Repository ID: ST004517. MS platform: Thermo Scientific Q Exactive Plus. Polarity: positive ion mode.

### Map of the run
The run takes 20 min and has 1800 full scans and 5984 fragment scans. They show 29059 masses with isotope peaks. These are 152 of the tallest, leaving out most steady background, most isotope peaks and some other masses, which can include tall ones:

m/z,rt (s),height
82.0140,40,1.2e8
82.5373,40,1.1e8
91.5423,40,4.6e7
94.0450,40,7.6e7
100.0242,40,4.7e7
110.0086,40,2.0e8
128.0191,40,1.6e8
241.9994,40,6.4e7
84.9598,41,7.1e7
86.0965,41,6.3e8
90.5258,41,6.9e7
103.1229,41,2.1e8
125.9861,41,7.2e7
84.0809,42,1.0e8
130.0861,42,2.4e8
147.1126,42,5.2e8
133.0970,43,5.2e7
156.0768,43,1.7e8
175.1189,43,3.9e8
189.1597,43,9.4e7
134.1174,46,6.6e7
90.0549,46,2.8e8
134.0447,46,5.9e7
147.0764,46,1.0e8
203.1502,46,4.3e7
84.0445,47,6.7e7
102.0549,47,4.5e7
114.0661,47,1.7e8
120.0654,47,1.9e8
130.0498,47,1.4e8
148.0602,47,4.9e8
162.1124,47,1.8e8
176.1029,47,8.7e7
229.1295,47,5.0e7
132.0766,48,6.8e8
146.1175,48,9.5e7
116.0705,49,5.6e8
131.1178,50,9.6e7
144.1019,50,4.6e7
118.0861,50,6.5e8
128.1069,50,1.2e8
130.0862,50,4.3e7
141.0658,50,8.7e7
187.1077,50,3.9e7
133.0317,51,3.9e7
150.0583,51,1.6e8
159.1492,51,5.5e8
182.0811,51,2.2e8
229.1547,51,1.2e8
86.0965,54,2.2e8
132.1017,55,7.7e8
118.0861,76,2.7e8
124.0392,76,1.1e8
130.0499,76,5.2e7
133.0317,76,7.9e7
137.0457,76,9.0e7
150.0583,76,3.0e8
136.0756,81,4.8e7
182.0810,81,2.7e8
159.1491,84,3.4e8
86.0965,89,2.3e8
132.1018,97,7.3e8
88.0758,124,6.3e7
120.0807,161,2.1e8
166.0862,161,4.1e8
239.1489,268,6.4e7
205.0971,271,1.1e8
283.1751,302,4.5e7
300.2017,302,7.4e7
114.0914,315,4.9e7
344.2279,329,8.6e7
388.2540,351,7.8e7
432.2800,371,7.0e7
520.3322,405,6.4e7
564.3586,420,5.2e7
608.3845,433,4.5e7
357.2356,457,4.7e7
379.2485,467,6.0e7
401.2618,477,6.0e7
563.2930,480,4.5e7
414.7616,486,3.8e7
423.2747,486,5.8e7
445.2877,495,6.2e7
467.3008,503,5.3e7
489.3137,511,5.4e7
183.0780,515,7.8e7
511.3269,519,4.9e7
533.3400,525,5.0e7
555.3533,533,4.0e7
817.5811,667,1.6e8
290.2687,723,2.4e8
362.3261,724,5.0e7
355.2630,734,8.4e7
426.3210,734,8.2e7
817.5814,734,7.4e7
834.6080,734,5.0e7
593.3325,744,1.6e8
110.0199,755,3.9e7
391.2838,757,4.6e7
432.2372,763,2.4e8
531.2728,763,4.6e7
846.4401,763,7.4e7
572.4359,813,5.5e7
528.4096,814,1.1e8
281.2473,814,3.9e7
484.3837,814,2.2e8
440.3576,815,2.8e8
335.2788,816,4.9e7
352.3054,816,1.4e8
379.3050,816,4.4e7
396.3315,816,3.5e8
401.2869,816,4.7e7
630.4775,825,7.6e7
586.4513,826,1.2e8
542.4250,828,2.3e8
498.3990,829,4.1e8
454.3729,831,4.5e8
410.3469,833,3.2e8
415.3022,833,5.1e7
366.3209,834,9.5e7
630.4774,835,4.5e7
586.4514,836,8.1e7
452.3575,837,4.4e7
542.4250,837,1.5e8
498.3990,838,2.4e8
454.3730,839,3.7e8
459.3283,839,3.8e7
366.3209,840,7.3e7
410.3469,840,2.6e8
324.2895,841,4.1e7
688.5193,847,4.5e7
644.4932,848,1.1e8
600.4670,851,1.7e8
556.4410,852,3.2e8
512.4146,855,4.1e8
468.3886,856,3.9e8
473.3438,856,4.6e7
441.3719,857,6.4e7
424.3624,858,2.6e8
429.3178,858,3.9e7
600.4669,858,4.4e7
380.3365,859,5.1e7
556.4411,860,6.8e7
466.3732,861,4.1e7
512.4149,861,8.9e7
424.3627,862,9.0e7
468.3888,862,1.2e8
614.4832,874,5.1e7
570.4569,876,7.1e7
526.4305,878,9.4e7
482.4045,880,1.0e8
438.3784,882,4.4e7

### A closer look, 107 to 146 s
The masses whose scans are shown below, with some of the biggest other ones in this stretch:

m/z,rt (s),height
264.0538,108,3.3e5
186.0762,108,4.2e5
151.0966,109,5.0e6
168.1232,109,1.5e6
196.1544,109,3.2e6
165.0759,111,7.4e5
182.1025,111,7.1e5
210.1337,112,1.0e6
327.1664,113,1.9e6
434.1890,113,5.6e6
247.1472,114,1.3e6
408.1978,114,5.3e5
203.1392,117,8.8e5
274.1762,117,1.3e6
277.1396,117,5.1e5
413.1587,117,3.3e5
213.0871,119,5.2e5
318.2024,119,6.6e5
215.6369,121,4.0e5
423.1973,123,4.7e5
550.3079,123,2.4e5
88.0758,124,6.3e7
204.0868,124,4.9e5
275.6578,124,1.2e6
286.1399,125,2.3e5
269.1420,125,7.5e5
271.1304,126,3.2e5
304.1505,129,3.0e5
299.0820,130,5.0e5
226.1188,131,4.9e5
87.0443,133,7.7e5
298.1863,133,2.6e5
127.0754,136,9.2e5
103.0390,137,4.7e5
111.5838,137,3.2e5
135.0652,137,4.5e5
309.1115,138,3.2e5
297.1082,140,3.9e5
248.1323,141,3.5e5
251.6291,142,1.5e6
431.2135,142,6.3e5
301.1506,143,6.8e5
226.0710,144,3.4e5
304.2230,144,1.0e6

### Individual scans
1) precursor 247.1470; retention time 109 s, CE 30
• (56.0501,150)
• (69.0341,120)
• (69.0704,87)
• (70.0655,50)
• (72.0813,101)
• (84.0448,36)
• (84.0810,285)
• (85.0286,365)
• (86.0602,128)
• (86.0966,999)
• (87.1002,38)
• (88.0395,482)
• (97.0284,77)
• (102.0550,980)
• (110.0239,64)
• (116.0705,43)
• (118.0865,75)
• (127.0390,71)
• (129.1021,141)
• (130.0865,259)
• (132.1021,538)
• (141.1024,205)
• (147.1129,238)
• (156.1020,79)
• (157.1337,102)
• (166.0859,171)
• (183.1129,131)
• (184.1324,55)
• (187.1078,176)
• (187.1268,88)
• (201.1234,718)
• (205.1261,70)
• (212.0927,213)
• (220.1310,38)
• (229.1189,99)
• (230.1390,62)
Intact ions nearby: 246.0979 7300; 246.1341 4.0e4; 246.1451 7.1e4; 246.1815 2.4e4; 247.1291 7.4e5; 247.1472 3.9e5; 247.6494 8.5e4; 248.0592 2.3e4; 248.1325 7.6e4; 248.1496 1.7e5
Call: Low-mass fragments fit 157.1337 C8H17N2O+, 156.1020 C8H14NO2+, 147.1129 C6H15N2O2+, 141.1024 C7H13N2O+, 132.1021 C6H14NO2+, 130.0865 C6H12NO2+, 129.1021 C6H13N2O+, 118.0865 C5H12NO2+, 102.0550 C4H8NO2+, 88.0395 C3H6NO2+, 86.0966 C5H12N+, 86.0602 C4H8NO+, 85.0286 C4H5O2+, 84.0810 C5H10N+, 72.0813 C4H10N+, 70.0655 C4H8N+, 69.0704 C5H9+, 69.0341 C4H5O+, 56.0501 C3H6N+. The spectrum may be mixed.

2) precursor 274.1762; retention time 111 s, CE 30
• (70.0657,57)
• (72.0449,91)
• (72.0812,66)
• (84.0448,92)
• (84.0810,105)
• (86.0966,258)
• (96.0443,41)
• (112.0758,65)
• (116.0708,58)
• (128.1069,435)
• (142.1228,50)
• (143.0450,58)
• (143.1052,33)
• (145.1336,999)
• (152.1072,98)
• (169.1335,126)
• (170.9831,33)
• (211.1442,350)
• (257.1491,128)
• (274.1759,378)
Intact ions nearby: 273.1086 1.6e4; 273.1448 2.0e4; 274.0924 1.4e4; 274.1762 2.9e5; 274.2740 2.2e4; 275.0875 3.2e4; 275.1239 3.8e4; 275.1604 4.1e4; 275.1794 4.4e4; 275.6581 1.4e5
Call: Ion C12H24N3O4+, likely [M+H]+ of C12H23N3O4; structure open. Estimated probability 0.99. Class: Carboxylic acids and derivatives.
Peak assignments: 70.0657: C4H8N+ | 72.0449: C3H6NO+ | 72.0812: C4H10N+ | 84.0448: C4H6NO+ (loss of C8H18N2O3) | 84.0810: C5H10N+ (loss of C7H14N2O4) | 86.0966: C5H12N+ (loss of C7H12N2O4) | 96.0443: C5H6NO+ (loss of C7H18N2O3) | 112.0758: C6H10NO+ (loss of C6H14N2O3) | 116.0708: C5H10NO2+ (loss of C7H14N2O2) | 128.1069: C7H14NO+ (loss of C5H10N2O3) | 142.1228: C8H16NO+ (loss of C4H8N2O3) | 143.0450: C5H7N2O3+ (loss of C7H17NO) | 145.1336: C7H17N2O+ (loss of C5H7NO3) | 152.1072: C9H14NO+ (loss of C3H10N2O3) | 169.1335: C9H17N2O+ (loss of C3H7NO3) | 211.1442: C11H19N2O2+ (loss of CH5NO2) | 257.1491: C12H21N2O4+ (loss of NH3) | 274.1759: precursor
Structure candidates for C12H23N3O4 [M+H]+, most likely first: CC(=O)NCCCCCNC(=O)CCC(N)C(=O)O (in silico) 0.17 | other 0.83

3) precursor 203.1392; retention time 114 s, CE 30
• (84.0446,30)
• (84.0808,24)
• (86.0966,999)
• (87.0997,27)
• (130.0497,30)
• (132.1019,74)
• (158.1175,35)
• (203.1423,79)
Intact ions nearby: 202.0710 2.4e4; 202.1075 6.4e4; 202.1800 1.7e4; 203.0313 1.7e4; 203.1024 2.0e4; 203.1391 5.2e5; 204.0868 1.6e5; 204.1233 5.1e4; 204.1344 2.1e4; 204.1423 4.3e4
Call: Ion C9H19N2O3+, likely [M+H]+ of C9H18N2O3; structure open. Estimated probability 0.97. Class: Carboxylic acids and derivatives.
Peak assignments: 86.0966: C5H12N+ (loss of C4H7NO3) | 132.1019: C6H14NO2+ (loss of C3H5NO)
Structure candidates for C9H18N2O3 [M+H]+, most likely first: Ala-Ile, CCC(C)C(NC(=O)C(C)N)C(=O)O 0.24 | Ala-Leu, CC(C)CC(NC(=O)C(C)N)C(=O)O 0.04 | other 0.72

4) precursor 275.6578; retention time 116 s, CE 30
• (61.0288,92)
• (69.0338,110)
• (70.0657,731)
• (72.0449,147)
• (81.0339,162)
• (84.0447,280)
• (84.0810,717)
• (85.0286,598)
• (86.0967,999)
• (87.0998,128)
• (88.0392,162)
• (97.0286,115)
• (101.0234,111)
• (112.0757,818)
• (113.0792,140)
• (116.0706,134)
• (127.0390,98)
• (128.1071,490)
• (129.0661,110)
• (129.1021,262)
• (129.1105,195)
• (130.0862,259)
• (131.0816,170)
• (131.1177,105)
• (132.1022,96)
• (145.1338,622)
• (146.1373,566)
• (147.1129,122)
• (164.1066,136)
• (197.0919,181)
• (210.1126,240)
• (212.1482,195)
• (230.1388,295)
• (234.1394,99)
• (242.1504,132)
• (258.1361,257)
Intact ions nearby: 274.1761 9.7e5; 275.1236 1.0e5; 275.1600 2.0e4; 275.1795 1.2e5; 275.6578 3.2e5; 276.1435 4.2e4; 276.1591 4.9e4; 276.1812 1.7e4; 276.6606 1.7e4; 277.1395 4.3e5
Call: Low-mass fragments fit 72.0449 C3H6NO+, 70.0657 C4H8N+, 69.0338 C4H5O+, 61.0288 C2H5O2+. The spectrum may be mixed.

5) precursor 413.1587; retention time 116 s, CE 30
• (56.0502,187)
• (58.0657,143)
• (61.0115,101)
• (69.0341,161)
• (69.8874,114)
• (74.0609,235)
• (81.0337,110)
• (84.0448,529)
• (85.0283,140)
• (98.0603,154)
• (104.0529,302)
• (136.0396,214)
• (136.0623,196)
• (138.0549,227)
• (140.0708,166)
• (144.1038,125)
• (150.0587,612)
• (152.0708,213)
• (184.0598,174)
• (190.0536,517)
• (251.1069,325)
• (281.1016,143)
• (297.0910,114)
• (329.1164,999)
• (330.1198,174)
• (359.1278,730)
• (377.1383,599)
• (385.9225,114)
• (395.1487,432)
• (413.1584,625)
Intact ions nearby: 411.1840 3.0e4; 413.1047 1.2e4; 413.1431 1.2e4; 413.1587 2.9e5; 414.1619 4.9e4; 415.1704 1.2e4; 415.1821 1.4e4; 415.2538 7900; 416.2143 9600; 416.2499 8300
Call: Formula candidates: C15H29N2O9S+ 0.30; C17H26N4O6P+ 0.15. Mass differences fit H2O to 395.1487, 2 H2O to 377.1383, 3 H2O to 359.1278, C6H10O5 to 251.1069. Low-mass fragments fit 152.0708 C8H10NO2+, 140.0708 C7H10NO2+, 138.0549 C7H8NO2+, 98.0603 C5H8NO+, 85.0283 C4H5O2+, 84.0448 C4H6NO+, 81.0337 C5H5O+, 69.0341 C4H5O+, 58.0657 C3H8N+, 56.0502 C3H6N+.

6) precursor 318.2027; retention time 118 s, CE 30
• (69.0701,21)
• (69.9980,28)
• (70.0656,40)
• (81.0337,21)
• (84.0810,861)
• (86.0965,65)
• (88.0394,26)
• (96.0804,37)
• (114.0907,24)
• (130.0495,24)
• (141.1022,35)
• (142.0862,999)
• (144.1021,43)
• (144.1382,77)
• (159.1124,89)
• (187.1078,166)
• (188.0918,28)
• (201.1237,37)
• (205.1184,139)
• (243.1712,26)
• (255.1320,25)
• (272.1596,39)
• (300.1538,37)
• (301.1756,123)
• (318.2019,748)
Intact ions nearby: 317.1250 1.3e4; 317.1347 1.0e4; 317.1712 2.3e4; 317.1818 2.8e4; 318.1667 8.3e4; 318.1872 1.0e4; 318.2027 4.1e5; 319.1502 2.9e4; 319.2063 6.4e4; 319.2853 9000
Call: Ion C14H28N3O5+, likely [M+H]+ of C14H27N3O5; structure open. Estimated probability 0.99. Class: Carboxylic acids and derivatives.
Peak assignments: 70.0656: C4H8N+ | 84.0810: C5H10N+ | 86.0965: C5H12N+ | 142.0862: C7H12NO2+ (loss of C7H16N2O3) | 144.1021: C7H14NO2+ (loss of C7H14N2O3) | 144.1382: C8H18NO+ (loss of C6H10N2O4) | 159.1124: C7H15N2O2+ (loss of C7H13NO3) | 187.1078: C8H15N2O3+ (loss of C6H13NO2) | 205.1184: C8H17N2O4+ (loss of C6H11NO) | 301.1756: C14H25N2O5+ (loss of NH3) | 318.2019: precursor

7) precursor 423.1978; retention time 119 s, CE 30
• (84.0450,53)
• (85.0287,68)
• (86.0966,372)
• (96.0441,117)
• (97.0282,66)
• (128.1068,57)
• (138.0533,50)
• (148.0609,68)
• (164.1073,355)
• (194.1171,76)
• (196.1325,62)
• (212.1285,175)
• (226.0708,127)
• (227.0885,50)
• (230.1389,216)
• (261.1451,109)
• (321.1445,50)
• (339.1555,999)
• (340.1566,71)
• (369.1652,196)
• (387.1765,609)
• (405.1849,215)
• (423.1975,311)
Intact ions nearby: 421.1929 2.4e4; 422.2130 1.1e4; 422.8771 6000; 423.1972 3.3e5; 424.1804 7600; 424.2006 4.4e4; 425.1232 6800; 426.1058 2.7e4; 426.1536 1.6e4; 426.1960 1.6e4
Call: Ion C17H31N2O10+, likely [M+H]+ of C17H30N2O10; structure open. Estimated probability 0.99. Class: Carboxylic acids and derivatives.
Peak assignments: 84.0450: C4H6NO+ | 85.0287: C4H5O2+ | 86.0966: C5H12N+ | 96.0441: C5H6NO+ | 97.0282: C5H5O2+ | 128.1068: C7H14NO+ | 148.0609: C5H10NO4+ | 164.1073: C10H14NO+ | 194.1171: C11H16NO2+ | 196.1325: C11H18NO2+ | 212.1285: C11H18NO3+ | 226.0708: C10H12NO5+ | 230.1389: C11H20NO4+ (loss of C6H11NO6) | 261.1451: C11H21N2O5+ (loss of C6H10O5) | 321.1445: C16H21N2O5+ | 339.1555: C16H23N2O6+ | 369.1652: C17H25N2O7+ (loss of 3 H2O) | 387.1765: C17H27N2O8+ (loss of 2 H2O) | 423.1975: precursor
Structure candidates for C17H30N2O10 [M+H]+, most likely first: CC(C)CC(NCC(=O)C(O)C(O)C(O)CO)C(=O)NC(CCC(=O)O)C(=O)O (in silico) 0.14 | N-Fructosyl isoleucylglutamate, CCC(C)C(NCC1(O)OCC(O)C(O)C1O)C(=O)NC(CCC(=O)O)C(=O)O 0.05 | CCC(C)C(NCC(=O)C(O)C(O)C(O)CO)C(=O)NC(CCC(=O)O)C(=O)O (in silico) 0.03 | other 0.78

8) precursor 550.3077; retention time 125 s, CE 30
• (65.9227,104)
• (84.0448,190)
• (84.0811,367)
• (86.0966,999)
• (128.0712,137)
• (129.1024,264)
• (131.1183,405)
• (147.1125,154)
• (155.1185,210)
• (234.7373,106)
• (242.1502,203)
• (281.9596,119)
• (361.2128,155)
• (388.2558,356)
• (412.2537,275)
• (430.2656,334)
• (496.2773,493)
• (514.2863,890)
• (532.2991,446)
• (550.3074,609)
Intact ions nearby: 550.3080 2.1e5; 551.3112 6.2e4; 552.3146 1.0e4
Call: Formula candidates: C23H44N5O10+ 0.21. Mass differences fit 2 H2O to 514.2863, 3 H2O to 496.2773, C6H10O5 to 388.2558. Low-mass fragments fit 155.1185 C8H15N2O+, 147.1125 C6H15N2O2+, 131.1183 C6H15N2O+, 129.1024 C6H13N2O+, 128.0712 C6H10NO2+, 86.0966 C5H12N+, 84.0811 C5H10N+, 84.0448 C4H6NO+.

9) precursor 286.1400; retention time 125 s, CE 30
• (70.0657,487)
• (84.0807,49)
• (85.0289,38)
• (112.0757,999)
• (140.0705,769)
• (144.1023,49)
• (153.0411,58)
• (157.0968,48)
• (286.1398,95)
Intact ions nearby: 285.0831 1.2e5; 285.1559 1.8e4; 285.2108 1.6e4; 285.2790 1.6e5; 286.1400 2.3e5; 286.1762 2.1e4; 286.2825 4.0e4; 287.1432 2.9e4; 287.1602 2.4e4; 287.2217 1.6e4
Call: Ion C12H20N3O5+, likely [M+H]+ of C12H19N3O5; structure open. Estimated probability 1.00. Class: Carboxylic acids and derivatives.
Peak assignments: 70.0657: C4H8N+ | 84.0807: C5H10N+ | 112.0757: C6H10NO+ (loss of C6H10N2O4) | 140.0705: C7H10NO2+ (loss of C5H10N2O3) | 144.1023: C7H14NO2+ (loss of C5H6N2O3) | 157.0968: C7H13N2O2+ (loss of C5H7NO3) | 286.1398: precursor
Structure candidates for C12H19N3O5 [M+H]+, most likely first: CC(=O)N1CCCC1C(=O)NC(CCC(N)=O)C(=O)O (in silico) 0.15 | other 0.85

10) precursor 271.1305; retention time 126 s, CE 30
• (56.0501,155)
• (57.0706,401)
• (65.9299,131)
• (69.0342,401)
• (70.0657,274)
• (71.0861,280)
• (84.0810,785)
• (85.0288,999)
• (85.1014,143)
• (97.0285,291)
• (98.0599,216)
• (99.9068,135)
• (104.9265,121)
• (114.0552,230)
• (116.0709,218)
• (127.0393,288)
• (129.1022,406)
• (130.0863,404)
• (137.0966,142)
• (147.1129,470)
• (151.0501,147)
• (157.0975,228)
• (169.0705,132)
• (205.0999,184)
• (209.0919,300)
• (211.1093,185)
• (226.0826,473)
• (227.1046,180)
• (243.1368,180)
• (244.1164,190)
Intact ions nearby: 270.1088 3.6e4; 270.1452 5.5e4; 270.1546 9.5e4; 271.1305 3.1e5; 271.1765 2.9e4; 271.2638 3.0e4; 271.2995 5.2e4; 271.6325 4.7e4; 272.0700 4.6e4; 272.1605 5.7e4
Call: Mass differences fit CO to 243.1368, C2H4O2 to 211.1093. Low-mass fragments fit 157.0975 C7H13N2O2+, 147.1129 C6H15N2O2+, 137.0966 C9H13O+, 130.0863 C6H12NO2+, 129.1022 C6H13N2O+, 127.0393 C6H7O3+, 116.0709 C5H10NO2+, 114.0552 C5H8NO2+, 98.0599 C5H8NO+, 97.0285 C5H5O2+, 85.1014 C6H13+, 85.0288 C4H5O2+, 84.0810 C5H10N+, 71.0861 C5H11+, 70.0657 C4H8N+, 69.0342 C4H5O+, 56.0501 C3H6N+.

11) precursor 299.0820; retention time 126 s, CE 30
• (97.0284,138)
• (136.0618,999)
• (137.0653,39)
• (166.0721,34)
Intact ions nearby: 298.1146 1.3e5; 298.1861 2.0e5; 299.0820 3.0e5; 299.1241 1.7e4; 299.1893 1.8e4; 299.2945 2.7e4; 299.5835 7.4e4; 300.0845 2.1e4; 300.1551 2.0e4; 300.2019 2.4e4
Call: Low-mass fragments fit 97.0284 C5H5O2+.

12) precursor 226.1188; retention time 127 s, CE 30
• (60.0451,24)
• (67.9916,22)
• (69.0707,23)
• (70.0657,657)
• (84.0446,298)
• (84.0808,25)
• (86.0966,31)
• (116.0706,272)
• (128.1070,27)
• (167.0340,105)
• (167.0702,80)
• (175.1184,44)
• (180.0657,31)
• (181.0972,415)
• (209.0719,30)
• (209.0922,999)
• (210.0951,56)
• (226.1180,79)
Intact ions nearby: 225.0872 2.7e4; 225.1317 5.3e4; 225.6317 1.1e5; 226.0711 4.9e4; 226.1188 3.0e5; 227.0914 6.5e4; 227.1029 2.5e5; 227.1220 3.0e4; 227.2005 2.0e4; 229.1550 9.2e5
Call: Ion C10H16N3O3+, likely [M+H]+ of C10H15N3O3; structure open. Estimated probability 0.84. Class: Carboxylic acids and derivatives.
Peak assignments: 70.0657: C4H8N+ (loss of C6H8N2O3) | 84.0446: C4H6NO+ (loss of C6H10N2O2) | 116.0706: C5H10NO2+ (loss of C5H6N2O) | 167.0702: C9H11O3+ (loss of CH5N3) | 181.0972: C9H13N2O2+ (loss of CH3NO) | 209.0922: C10H13N2O3+ (loss of NH3) | 226.1180: precursor
Structure candidates for C10H15N3O3 [M+H]+, most likely first: NC(=O)CCC1NC(=O)C2CCCN2C1=O (in silico) 0.20 | NC(=O)C1CCC(=O)N2CCCC2C(=O)N1 0.04 | NC(=O)C1CCCN1C(=O)C1CCC(=O)N1 0.03 | other 0.73

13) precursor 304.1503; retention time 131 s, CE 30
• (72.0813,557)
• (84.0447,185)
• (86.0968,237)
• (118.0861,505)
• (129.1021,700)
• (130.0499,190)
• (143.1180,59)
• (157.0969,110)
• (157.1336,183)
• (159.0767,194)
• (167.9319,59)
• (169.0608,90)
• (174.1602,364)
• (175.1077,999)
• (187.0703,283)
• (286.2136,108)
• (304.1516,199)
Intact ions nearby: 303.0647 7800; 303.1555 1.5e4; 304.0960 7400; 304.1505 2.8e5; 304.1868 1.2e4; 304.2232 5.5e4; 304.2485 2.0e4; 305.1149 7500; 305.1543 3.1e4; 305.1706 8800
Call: Ion C12H22N3O6+, likely [M+H]+ of C12H21N3O6; structure open. Estimated probability 0.97. Class: Carboxylic acids and derivatives.
Peak assignments: 72.0813: C4H10N+ | 84.0447: C4H6NO+ | 86.0968: C5H12N+ | 118.0861: C5H12NO2+ (loss of C7H10N2O4) | 129.1021: C6H13N2O+ (loss of C6H9NO5) | 130.0499: C5H8NO3+ (loss of C7H14N2O3) | 143.1180: C7H15N2O+ (loss of C5H7NO5) | 157.0969: C7H13N2O2+ (loss of C5H9NO4) | 157.1336: C8H17N2O+ (loss of C4H5NO5) | 159.0767: C6H11N2O3+ (loss of C6H11NO3) | 169.0608: C7H9N2O3+ (loss of C5H13NO3) | 174.1602: C8H20N3O+ (loss of C4H2O5) | 175.1077: C7H15N2O3+ (loss of C5H7NO3) | 304.1516: precursor
Structure candidates for C12H21N3O6 [M+H]+, most likely first: CC(C)C(NC(=O)CNC(=O)CCC(N)C(=O)O)C(=O)O (in silico) 0.18 | Glu-Gly-Val, CC(C)C(NC(=O)CNC(=O)C(N)CCC(=O)O)C(=O)O 0.05 | other 0.77

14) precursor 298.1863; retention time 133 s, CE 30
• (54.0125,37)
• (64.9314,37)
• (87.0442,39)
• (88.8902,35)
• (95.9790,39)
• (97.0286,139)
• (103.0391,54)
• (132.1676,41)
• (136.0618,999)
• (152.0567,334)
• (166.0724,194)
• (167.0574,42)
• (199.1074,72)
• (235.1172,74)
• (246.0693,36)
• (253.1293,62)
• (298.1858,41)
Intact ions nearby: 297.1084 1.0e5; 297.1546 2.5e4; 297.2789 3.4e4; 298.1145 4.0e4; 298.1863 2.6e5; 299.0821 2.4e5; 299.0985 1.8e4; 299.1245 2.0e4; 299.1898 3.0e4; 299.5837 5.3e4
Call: Ion formula probably C12H28NO7+. This spectrum alone may not be enough to confirm it.

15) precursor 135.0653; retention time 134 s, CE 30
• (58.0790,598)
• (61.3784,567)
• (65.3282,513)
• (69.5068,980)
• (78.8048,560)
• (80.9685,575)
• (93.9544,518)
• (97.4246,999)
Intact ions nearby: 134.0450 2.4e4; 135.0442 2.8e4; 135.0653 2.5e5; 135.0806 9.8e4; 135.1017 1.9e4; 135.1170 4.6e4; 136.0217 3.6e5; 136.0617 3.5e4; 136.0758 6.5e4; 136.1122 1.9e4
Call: Ion formula probably C5H11O4+. Much of the strong signal is not assigned to this ion.

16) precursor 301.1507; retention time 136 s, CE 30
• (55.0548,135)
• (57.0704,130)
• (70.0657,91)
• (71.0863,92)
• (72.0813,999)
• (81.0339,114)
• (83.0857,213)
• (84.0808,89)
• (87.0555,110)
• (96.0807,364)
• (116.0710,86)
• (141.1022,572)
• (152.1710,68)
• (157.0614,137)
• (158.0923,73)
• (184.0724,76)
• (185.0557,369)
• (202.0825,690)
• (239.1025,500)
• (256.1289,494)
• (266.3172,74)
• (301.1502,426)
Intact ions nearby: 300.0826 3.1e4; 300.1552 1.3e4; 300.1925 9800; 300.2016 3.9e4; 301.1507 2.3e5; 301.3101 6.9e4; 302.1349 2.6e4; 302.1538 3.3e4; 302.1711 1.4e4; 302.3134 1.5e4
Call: Ion C12H21N4O5+, likely [M+H]+ of C12H20N4O5; structure open. Estimated probability 0.89.
Peak assignments: 55.0548: C4H7+ | 57.0704: C4H9+ | 70.0657: C4H8N+ | 71.0863: C5H11+ | 72.0813: C4H10N+ | 81.0339: C5H5O+ | 83.0857: C6H11+ | 84.0808: C5H10N+ | 87.0555: C3H7N2O+ | 96.0807: C6H10N+ | 116.0710: C5H10NO2+ (loss of C7H11N3O3) | 141.1022: C7H13N2O+ (loss of C5H8N2O4) | 157.0614: C6H9N2O3+ (loss of C6H12N2O2) | 158.0923: C6H12N3O2+ (loss of C6H9NO3) | 185.0557: C7H9N2O4+ (loss of C5H12N2O) | 202.0825: C7H12N3O4+ (loss of C5H9NO) | 239.1025: C11H15N2O4+ (loss of CH6N2O) | 256.1289: C11H18N3O4+ (loss of CH3NO) | 301.1502: precursor
Structure candidates for C12H20N4O5 [M+H]+, most likely first: C=C(NC(=O)C(N)C(C)C)C(=O)NC(CC(N)=O)C(=O)O (in silico) 0.11 | C=C(NC(C(N)=O)C(C)C)C(=O)NC(CC(N)=O)C(=O)O (in silico) 0.03 | other 0.86

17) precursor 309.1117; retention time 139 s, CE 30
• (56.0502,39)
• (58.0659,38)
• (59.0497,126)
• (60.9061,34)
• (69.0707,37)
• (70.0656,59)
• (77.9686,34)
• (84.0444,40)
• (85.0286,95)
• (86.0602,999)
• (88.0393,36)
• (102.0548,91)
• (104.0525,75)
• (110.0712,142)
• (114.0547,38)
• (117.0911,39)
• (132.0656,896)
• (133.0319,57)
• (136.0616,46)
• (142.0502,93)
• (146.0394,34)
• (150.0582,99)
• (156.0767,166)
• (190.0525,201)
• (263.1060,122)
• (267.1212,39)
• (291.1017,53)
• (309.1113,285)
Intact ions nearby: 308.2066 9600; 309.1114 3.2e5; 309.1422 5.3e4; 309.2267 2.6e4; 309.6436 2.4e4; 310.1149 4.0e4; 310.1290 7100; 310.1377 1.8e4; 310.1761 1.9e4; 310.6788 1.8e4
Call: Ion C11H21N2O6S+, likely [M+H]+ of C11H20N2O6S; structure open. Estimated probability 0.97. Class: Carboxylic acids and derivatives.
Peak assignments: 59.0497: C3H7O+ | 70.0656: C4H8N+ | 85.0286: C4H5O2+ | 86.0602: C4H8NO+ | 102.0548: C4H8NO2+ | 104.0525: C4H10NS+ | 132.0656: C5H10NO3+ (loss of C6H11NO3S) | 133.0319: C5H9O2S+ (loss of C6H12N2O4) | 142.0502: C6H8NO3+ (loss of C5H13NO3S) | 150.0582: C5H12NO2S+ (loss of C6H9NO4) | 190.0525: C7H12NO3S+ (loss of C4H9NO3) | 263.1060: C10H19N2O4S+ (loss of CH2O2) | 291.1017: C11H19N2O5S+ (loss of H2O) | 309.1113: precursor
Structure candidates for C11H20N2O6S [M+H]+, most likely first: CSCCC(NC(=O)CNC(C(=O)O)C(C)O)C(=O)O (in silico) 0.14 | other 0.86

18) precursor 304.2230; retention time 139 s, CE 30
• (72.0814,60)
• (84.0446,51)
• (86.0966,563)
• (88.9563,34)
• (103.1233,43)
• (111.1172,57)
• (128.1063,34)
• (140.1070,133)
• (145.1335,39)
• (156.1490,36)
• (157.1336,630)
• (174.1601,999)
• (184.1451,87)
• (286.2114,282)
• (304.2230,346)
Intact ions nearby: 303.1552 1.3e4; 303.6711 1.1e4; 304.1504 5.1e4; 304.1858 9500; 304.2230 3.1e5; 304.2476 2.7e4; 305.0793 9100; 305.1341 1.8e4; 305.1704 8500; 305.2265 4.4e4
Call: C14H29N3O4, [M+H]+: CC(C)(CO)C(O)C(=O)NCCC(=O)NCCCCCN or an isomer (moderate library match).
Peak assignments: 103.1233: C5H15N2+ | 128.1063: C7H14NO+ (loss of C7H16N2O3) | 140.1070: C8H14NO+ (loss of C6H16N2O3) | 145.1335: C7H17N2O+ (loss of C7H13NO3) | 157.1336: C8H17N2O+ (loss of C6H13NO3) | 174.1601: C8H20N3O+ (loss of C6H10O3) | 184.1451: C9H18N3O+ (loss of C5H12O3) | 286.2114: C14H28N3O3+ (loss of H2O) | 304.2230: precursor

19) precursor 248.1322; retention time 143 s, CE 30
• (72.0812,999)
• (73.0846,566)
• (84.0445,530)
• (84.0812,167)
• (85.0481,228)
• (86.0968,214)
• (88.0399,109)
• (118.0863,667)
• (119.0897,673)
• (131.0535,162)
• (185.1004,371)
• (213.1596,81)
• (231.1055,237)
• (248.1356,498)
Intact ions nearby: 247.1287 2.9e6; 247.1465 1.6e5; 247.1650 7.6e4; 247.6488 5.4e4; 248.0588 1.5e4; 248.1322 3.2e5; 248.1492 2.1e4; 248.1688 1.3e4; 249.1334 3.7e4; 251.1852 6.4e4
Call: [M+H]+ of C10H18N2O5; best candidate, uncertain: gamma-glutamylvaline, CC(C)C(NC(=O)CCC(N)C(=O)O)C(=O)O. Estimated probability 0.65. Class: Carboxylic acids and derivatives. The selected precursor is its M+1 isotope peak.

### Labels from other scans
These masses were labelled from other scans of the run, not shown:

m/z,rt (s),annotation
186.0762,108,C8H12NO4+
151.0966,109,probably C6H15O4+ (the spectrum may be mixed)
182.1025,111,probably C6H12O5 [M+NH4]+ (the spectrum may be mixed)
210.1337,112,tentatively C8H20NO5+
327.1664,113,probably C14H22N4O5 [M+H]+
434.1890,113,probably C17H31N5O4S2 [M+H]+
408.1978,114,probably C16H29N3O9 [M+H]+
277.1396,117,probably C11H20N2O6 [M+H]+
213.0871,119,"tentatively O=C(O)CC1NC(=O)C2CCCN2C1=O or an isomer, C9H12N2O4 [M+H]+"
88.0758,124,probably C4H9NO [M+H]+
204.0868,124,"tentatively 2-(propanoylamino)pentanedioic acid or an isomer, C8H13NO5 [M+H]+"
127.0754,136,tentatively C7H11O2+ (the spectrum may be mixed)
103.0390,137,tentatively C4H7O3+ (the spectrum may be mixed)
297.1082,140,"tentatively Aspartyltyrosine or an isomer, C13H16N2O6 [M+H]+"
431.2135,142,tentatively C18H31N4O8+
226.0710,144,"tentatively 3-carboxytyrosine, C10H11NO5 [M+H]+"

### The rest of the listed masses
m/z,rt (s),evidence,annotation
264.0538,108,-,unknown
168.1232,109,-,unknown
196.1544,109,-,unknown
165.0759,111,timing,probably [M+H]+ of the molecule that gives 182.1025 (C6H12O5)
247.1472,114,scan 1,unknown
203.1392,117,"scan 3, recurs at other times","probably C9H18N2O3 [M+H]+ (perhaps background, or a peak's tail)"
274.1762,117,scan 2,probably C12H23N3O4 [M+H]+
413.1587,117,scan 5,unknown
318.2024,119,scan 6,probably C14H27N3O5 [M+H]+
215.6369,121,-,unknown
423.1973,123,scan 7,probably C17H30N2O10 [M+H]+
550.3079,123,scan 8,unknown
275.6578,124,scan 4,unknown
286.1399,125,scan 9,probably C12H19N3O5 [M+H]+
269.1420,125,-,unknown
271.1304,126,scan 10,unknown
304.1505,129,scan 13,probably C12H21N3O6 [M+H]+
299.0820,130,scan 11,unknown
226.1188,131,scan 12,probably C10H15N3O3 [M+H]+
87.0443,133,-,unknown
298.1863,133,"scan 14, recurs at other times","tentatively C12H28NO7+ (perhaps background, or a peak's tail)"
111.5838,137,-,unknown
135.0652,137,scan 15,tentatively C5H11O4+ (the spectrum may be mixed)
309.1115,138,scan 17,probably C11H20N2O6S [M+H]+
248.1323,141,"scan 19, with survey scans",probably an isotope peak of 247.1288
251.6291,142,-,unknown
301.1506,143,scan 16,probably C12H20N4O5 [M+H]+
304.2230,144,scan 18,"tentatively CC(C)(CO)C(O)C(=O)NCCC(=O)NCCCCCN or an isomer, C14H29N3O4 [M+H]+"

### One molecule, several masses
- At 111 s, 2 masses probably come from one molecule, C6H12O5: 182.1025 [M+NH4]+ and 165.0759 [M+H]+.